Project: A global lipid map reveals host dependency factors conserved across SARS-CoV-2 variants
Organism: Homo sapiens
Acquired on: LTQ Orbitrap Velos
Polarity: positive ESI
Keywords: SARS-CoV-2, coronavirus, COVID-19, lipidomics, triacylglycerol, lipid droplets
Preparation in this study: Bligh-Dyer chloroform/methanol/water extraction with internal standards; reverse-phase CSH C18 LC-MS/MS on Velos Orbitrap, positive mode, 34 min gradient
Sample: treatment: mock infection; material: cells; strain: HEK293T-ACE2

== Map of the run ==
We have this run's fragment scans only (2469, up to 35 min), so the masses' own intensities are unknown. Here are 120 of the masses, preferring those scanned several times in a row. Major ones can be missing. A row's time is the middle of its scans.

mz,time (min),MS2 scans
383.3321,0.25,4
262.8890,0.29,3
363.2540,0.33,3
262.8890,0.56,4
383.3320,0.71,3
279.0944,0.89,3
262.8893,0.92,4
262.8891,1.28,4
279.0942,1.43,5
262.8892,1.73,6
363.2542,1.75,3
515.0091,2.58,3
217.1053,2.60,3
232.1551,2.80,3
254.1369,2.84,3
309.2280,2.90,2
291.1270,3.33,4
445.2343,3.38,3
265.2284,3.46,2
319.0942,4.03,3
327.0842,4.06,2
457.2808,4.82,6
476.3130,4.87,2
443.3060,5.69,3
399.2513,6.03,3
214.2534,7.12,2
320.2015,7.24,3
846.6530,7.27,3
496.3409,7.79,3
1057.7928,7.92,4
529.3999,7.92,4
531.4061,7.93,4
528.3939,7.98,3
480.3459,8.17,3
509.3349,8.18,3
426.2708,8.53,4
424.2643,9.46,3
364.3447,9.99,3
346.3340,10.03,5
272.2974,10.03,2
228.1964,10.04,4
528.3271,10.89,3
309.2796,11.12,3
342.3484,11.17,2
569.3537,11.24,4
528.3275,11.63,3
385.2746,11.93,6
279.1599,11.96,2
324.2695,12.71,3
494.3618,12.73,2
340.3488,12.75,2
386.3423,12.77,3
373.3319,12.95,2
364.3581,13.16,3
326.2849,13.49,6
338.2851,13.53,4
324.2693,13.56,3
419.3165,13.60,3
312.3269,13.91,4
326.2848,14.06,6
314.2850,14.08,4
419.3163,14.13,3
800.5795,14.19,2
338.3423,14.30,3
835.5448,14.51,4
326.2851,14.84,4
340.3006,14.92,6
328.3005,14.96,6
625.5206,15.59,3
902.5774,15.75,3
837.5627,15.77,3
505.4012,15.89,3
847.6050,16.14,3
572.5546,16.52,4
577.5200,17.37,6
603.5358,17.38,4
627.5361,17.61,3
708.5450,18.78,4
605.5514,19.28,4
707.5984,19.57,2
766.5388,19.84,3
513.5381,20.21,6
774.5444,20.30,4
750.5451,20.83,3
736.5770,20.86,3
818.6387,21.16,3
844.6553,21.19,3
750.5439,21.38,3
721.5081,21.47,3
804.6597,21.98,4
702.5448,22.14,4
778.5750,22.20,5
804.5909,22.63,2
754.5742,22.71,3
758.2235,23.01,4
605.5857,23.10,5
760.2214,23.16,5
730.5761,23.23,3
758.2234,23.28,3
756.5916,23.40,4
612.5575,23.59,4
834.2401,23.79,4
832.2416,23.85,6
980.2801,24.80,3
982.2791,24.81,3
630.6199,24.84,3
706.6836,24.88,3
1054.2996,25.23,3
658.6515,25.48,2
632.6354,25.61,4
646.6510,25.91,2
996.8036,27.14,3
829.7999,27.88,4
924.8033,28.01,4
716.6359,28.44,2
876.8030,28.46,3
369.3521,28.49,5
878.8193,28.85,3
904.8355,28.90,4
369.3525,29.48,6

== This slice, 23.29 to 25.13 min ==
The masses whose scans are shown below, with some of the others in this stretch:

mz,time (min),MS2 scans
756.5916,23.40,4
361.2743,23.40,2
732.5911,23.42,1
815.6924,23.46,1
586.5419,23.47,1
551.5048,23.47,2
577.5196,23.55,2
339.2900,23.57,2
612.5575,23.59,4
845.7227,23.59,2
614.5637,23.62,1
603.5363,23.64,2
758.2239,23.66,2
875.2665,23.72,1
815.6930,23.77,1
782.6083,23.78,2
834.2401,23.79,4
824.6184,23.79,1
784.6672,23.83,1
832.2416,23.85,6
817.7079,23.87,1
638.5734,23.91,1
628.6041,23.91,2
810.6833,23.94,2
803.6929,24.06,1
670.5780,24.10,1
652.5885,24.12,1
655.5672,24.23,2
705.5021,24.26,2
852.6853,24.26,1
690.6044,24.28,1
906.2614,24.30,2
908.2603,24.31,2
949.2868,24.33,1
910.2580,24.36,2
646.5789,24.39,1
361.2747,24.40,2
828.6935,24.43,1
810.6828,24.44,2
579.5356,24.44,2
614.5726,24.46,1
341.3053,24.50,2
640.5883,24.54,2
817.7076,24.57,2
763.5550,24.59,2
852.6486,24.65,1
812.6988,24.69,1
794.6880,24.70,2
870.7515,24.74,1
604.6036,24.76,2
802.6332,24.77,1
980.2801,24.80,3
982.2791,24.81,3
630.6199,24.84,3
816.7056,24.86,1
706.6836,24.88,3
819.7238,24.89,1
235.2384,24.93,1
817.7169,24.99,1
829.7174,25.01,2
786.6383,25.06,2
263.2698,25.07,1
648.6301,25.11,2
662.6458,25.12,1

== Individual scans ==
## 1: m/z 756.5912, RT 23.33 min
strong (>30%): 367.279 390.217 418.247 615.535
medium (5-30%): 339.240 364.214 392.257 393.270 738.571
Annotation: Probably PA O-40:4, C43H79O7P, as [M+NH4]+. This scan alone may not settle the call. Estimated probability 0.74.
Fragment ions:
  615.535 = C40H71O4+
  392.257 = C19H39NO5P+

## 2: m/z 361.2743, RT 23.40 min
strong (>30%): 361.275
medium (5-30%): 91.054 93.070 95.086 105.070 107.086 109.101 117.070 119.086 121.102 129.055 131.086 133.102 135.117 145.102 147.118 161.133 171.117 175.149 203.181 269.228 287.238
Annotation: Ion formula C23H37O3+; adduct and structure open. Estimated probability 1.00.
Fragment ions:
  361.275 = C23H37O3+ (precursor)
  287.238 = C20H31O+
  269.228 = C20H29+
  203.181 = C15H23+
  175.149 = C13H19+
  171.117 = C13H15+
  161.133 = C12H17+
  147.118 = C11H15+
  145.102 = C11H13+
  135.117 = C10H15+
  133.102 = C10H13+
  131.086 = C10H11+
  129.055 = C6H9O3+
  121.102 = C9H13+
  119.086 = C9H11+
  117.070 = C9H9+
  109.101 = C8H13+
  107.086 = C8H11+
  105.070 = C8H9+
  95.086 = C7H11+
  93.070 = C7H9+
  91.054 = C7H7+

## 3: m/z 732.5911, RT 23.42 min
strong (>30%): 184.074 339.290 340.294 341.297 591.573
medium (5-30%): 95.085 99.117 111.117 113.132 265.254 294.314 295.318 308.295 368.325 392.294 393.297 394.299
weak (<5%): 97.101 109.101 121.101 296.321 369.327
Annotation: Best ion formula, uncertain: C41H83NO7P+. Estimated probability 0.81.
Fragment ions:
  591.573 = C39H75O3+
  392.294 = C20H43NO4P+
  339.290 = C21H39O3+
  308.295 = C20H38NO+
  265.254 = C18H33O+
  184.074 = C5H15NO4P+
  121.101 = C9H13+
  113.132 = C8H17+
  111.117 = C8H15+
  109.101 = C8H13+
  99.117 = C7H15+
  97.101 = C7H13+
  95.085 = C7H11+

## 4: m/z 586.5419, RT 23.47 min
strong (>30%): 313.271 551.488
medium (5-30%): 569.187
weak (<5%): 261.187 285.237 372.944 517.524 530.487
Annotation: Ion formula C35H72NO5+; adduct and structure open.

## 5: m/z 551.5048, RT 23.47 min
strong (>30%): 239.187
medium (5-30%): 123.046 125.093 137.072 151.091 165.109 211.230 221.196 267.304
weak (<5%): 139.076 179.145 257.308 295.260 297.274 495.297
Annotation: Ion formula C35H67O4+; adduct and structure open. This scan alone may not settle the call. Some main peaks are unassigned, so the spectrum may be mixed.

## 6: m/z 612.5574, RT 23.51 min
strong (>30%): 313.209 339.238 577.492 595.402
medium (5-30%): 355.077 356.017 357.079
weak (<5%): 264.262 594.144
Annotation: Ion formula C37H74NO5+; adduct and structure open. This scan alone may not settle the call. Some main peaks are unassigned, so the spectrum may be mixed.

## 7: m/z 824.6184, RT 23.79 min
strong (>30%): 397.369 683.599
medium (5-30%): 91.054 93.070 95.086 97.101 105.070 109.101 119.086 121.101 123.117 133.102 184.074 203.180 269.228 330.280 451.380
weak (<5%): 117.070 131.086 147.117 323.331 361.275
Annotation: Ion formula C47H87NO8P+; adduct and structure open. Estimated probability 1.00.
Fragment ions:
  683.599 = C45H79O4+
  451.380 = C28H51O4+
  397.369 = C25H49O3+
  361.275 = C23H37O3+
  330.280 = C22H36NO+
  323.331 = C22H43O+
  269.228 = C20H29+
  203.180 = C15H23+
  184.074 = C5H15NO4P+
  147.117 = C11H15+
  133.102 = C10H13+
  131.086 = C10H11+
  123.117 = C9H15+
  121.101 = C9H13+
  119.086 = C9H11+
  117.070 = C9H9+
  109.101 = C8H13+
  105.070 = C8H9+
  97.101 = C7H13+
  95.086 = C7H11+
  93.070 = C7H9+
  91.054 = C7H7+

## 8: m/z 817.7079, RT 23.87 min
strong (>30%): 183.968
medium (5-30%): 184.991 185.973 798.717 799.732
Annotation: Best ion formula, uncertain: C47H96N2O6P+. The selected precursor is its M+2 isotope peak.

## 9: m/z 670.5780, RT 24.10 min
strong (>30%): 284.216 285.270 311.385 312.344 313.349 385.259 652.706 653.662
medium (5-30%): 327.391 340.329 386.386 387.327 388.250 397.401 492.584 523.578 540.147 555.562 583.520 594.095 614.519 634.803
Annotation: Best ion formula, uncertain: C43H76NO4+. This scan alone may not settle the call.

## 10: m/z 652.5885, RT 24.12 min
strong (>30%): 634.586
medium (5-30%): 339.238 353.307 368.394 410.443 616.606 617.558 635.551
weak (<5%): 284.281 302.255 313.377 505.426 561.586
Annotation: Best ion formula, uncertain: C40H78NO5+.

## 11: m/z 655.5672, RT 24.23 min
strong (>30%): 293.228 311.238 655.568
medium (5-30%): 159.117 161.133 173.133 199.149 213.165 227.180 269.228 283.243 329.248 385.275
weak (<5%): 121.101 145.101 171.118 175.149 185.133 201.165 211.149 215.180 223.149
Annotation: Ion formula C43H75O4+; adduct and structure open. Estimated probability 0.99.
Fragment ions:
  655.568 = C43H75O4+ (precursor)
  385.275 = C25H37O3+
  329.248 = C22H33O2+
  311.238 = C22H31O+
  293.228 = C22H29+
  283.243 = C21H31+
  269.228 = C20H29+
  227.180 = C17H23+
  215.180 = C16H23+
  213.165 = C16H21+
  211.149 = C16H19+
  201.165 = C15H21+
  199.149 = C15H19+
  175.149 = C13H19+
  173.133 = C13H17+
  171.118 = C13H15+
  161.133 = C12H17+
  159.117 = C12H15+
  121.101 = C9H13+

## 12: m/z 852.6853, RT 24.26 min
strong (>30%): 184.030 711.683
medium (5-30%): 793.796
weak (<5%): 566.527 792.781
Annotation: A weak lead: PC O-42:4, C50H94NO7P, [M+H]+. Estimated probability 0.53.

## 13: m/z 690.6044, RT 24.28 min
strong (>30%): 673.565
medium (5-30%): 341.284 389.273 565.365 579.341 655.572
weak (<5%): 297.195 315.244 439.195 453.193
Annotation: Best ion formula, uncertain: C43H80NO5+.

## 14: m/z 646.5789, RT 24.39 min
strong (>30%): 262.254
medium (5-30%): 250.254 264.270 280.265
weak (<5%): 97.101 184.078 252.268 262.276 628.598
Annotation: [M+H]+ of Cer 41:4;O3, C41H75NO4. Estimated probability 0.92.
Fragment ions:
  280.265 = C18H34NO+
  264.270 = C18H34N+
  262.254 = C18H32N+
  250.254 = C17H32N+

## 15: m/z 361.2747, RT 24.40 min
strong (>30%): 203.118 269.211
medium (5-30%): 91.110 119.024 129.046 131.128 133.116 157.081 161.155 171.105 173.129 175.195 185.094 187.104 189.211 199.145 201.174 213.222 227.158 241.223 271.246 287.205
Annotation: Best ion formula, uncertain: C23H37O3+.

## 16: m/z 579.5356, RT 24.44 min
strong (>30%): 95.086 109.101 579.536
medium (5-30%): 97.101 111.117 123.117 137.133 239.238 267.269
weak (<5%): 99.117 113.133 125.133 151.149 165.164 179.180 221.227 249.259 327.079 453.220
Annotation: Ion formula C37H71O4+; adduct and structure open. Estimated probability 1.00.
Fragment ions:
  579.536 = C37H71O4+ (precursor)
  267.269 = C18H35O+
  249.259 = C18H33+
  239.238 = C16H31O+
  221.227 = C16H29+
  165.164 = C12H21+
  151.149 = C11H19+
  137.133 = C10H17+
  125.133 = C9H17+
  123.117 = C9H15+
  111.117 = C8H15+
  109.101 = C8H13+
  97.101 = C7H13+
  95.086 = C7H11+

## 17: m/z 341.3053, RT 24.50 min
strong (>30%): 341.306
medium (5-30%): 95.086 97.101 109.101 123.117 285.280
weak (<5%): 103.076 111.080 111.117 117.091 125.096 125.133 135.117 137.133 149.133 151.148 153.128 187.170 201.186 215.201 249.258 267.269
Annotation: Ion formula C21H41O3+; adduct and structure open. Estimated probability 1.00.
Fragment ions:
  341.306 = C21H41O3+ (precursor)
  285.280 = C18H37O2+
  267.269 = C18H35O+
  249.258 = C18H33+
  215.201 = C13H27O2+
  201.186 = C12H25O2+
  187.170 = C11H23O2+
  153.128 = C10H17O+
  151.148 = C11H19+
  149.133 = C11H17+
  137.133 = C10H17+
  135.117 = C10H15+
  125.133 = C9H17+
  125.096 = C8H13O+
  123.117 = C9H15+
  117.091 = C6H13O2+
  111.117 = C8H15+
  111.080 = C7H11O+
  109.101 = C8H13+
  103.076 = C5H11O2+
  97.101 = C7H13+
  95.086 = C7H11+

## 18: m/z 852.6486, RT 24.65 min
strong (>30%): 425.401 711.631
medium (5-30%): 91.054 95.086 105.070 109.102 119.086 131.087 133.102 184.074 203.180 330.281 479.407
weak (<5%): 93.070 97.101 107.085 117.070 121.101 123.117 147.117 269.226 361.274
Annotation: Ion formula C49H91NO8P+; adduct and structure open. Estimated probability 0.99.
Fragment ions:
  711.631 = C47H83O4+
  425.401 = C27H53O3+
  330.281 = C22H36NO+
  203.180 = C15H23+
  184.074 = C5H15NO4P+
  147.117 = C11H15+
  133.102 = C10H13+
  131.087 = C10H11+
  123.117 = C9H15+
  121.101 = C9H13+
  119.086 = C9H11+
  117.070 = C9H9+
  109.102 = C8H13+
  105.070 = C8H9+
  95.086 = C7H11+
  93.070 = C7H9+
  91.054 = C7H7+

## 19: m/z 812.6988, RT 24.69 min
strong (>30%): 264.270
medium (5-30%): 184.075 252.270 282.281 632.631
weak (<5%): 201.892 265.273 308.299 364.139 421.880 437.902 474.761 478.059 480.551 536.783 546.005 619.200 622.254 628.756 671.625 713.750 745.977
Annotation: Lipid: HexCer 18:1;O2/24:0 (C48H93NO8, [M+H]+). Double-bond positions are not determined.
Fragment ions:
  264.270 = C18H34N+
  252.270 = C17H34N+

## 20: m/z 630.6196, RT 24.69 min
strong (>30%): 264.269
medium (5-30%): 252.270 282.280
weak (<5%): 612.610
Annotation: C42H80NO2+; most likely C42H81NO3 as [M+H-H2O]+. No structure assigned. Estimated probability 1.00.
Fragment ions:
  282.280 = C18H36NO+
  264.269 = C18H34N+
  252.270 = C17H34N+

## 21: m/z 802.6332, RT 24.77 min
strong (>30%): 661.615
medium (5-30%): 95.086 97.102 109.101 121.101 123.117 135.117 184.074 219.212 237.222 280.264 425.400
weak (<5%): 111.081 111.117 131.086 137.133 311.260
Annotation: Ion formula C45H89NO8P+; adduct and structure open. Estimated probability 1.00.
Fragment ions:
  661.615 = C43H81O4+
  425.400 = C27H53O3+
  280.264 = C18H34NO+
  237.222 = C16H29O+
  219.212 = C16H27+
  184.074 = C5H15NO4P+
  137.133 = C10H17+
  135.117 = C10H15+
  123.117 = C9H15+
  121.101 = C9H13+
  109.101 = C8H13+
  97.102 = C7H13+
  95.086 = C7H11+

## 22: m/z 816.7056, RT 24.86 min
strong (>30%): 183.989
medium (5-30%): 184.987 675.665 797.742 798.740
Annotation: Best ion formula, uncertain: C47H96N2O6P+. The selected precursor is its M+1 isotope peak.

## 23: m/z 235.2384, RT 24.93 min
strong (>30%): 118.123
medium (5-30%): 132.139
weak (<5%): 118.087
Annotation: Best ion formula, uncertain: C12H31N2O2+. This scan alone may not settle the call. Estimated probability 0.85.
Fragment ions:
  132.139 = C7H18NO+
  118.123 = C6H16NO+

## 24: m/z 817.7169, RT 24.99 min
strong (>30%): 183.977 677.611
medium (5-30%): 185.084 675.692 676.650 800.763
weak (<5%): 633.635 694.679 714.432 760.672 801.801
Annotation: C47H98N2O6P+; most likely C47H97N2O6P as [M+H]+. No structure assigned. This scan alone may not settle the call. Estimated probability 0.71.

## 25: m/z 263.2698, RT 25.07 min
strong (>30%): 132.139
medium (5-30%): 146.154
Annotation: The ion at 132.139 would be the monomer if this is a proton-bound dimer. Small ions: 146.154 C8H20NO+, 132.139 C7H18NO+.

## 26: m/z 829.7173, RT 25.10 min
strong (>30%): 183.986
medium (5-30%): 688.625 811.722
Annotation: Best ion formula, uncertain: C48H98N2O6P+. This scan alone may not settle the call. Some main peaks are unassigned, so the spectrum may be mixed.

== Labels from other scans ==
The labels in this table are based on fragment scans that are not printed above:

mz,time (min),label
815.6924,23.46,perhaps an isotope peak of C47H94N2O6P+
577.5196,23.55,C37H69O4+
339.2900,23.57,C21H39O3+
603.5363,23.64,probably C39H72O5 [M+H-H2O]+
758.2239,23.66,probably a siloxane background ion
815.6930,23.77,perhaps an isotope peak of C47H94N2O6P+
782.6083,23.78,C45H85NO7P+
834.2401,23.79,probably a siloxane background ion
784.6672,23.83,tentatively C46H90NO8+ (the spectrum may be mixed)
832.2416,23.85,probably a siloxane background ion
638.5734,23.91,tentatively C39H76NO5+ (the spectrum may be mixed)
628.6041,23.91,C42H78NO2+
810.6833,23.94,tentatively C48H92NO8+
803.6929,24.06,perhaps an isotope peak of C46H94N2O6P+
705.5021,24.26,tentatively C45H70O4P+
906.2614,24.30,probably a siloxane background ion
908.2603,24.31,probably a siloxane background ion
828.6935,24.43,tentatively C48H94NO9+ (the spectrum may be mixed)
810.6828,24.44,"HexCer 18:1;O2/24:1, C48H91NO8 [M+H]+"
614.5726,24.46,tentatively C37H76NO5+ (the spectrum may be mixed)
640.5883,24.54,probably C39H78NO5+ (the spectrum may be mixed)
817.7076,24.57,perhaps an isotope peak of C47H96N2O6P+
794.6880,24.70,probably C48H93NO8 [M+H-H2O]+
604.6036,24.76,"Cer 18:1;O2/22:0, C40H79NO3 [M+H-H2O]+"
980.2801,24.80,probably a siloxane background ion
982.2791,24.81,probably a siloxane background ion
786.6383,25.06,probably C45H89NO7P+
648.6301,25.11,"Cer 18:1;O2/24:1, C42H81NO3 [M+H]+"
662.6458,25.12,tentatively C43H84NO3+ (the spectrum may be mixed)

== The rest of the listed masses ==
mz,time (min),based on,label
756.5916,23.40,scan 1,"likely PA O-40:4, C43H79O7P [M+NH4]+"
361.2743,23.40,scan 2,C23H37O3+
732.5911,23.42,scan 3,tentatively C41H83NO7P+
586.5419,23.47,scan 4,probably C35H72NO5+
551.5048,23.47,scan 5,probably C35H67O4+ (the spectrum may be mixed)
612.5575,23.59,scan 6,probably C37H74NO5+ (the spectrum may be mixed)
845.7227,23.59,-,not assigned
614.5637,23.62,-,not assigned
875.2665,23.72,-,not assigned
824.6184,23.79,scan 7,C47H87NO8P+
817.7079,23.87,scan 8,perhaps an isotope peak of C47H96N2O6P+
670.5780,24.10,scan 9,tentatively C43H76NO4+
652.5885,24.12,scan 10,tentatively C40H78NO5+
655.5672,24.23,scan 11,C43H75O4+
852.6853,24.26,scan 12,"tentatively PC O-42:4, C50H94NO7P [M+H]+"
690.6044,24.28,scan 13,tentatively C43H80NO5+
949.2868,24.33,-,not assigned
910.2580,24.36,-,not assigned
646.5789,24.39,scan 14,"Cer 41:4;O3, C41H75NO4 [M+H]+"
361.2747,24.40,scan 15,tentatively C23H37O3+
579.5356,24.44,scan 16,C37H71O4+
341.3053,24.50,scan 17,C21H41O3+
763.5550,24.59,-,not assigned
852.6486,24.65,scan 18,C49H91NO8P+
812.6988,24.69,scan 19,"HexCer 18:1;O2/24:0, C48H93NO8 [M+H]+"
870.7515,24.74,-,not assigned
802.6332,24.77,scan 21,C45H89NO8P+
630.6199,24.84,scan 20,probably C42H81NO3 [M+H-H2O]+
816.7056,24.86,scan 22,perhaps an isotope peak of C47H96N2O6P+
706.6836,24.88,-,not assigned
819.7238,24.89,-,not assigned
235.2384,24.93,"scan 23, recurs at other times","tentatively C12H31N2O2+ (perhaps background, or a peak's tail)"
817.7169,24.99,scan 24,probably C47H97N2O6P [M+H]+
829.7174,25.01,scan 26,tentatively C48H98N2O6P+ (the spectrum may be mixed)
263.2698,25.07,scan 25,not assigned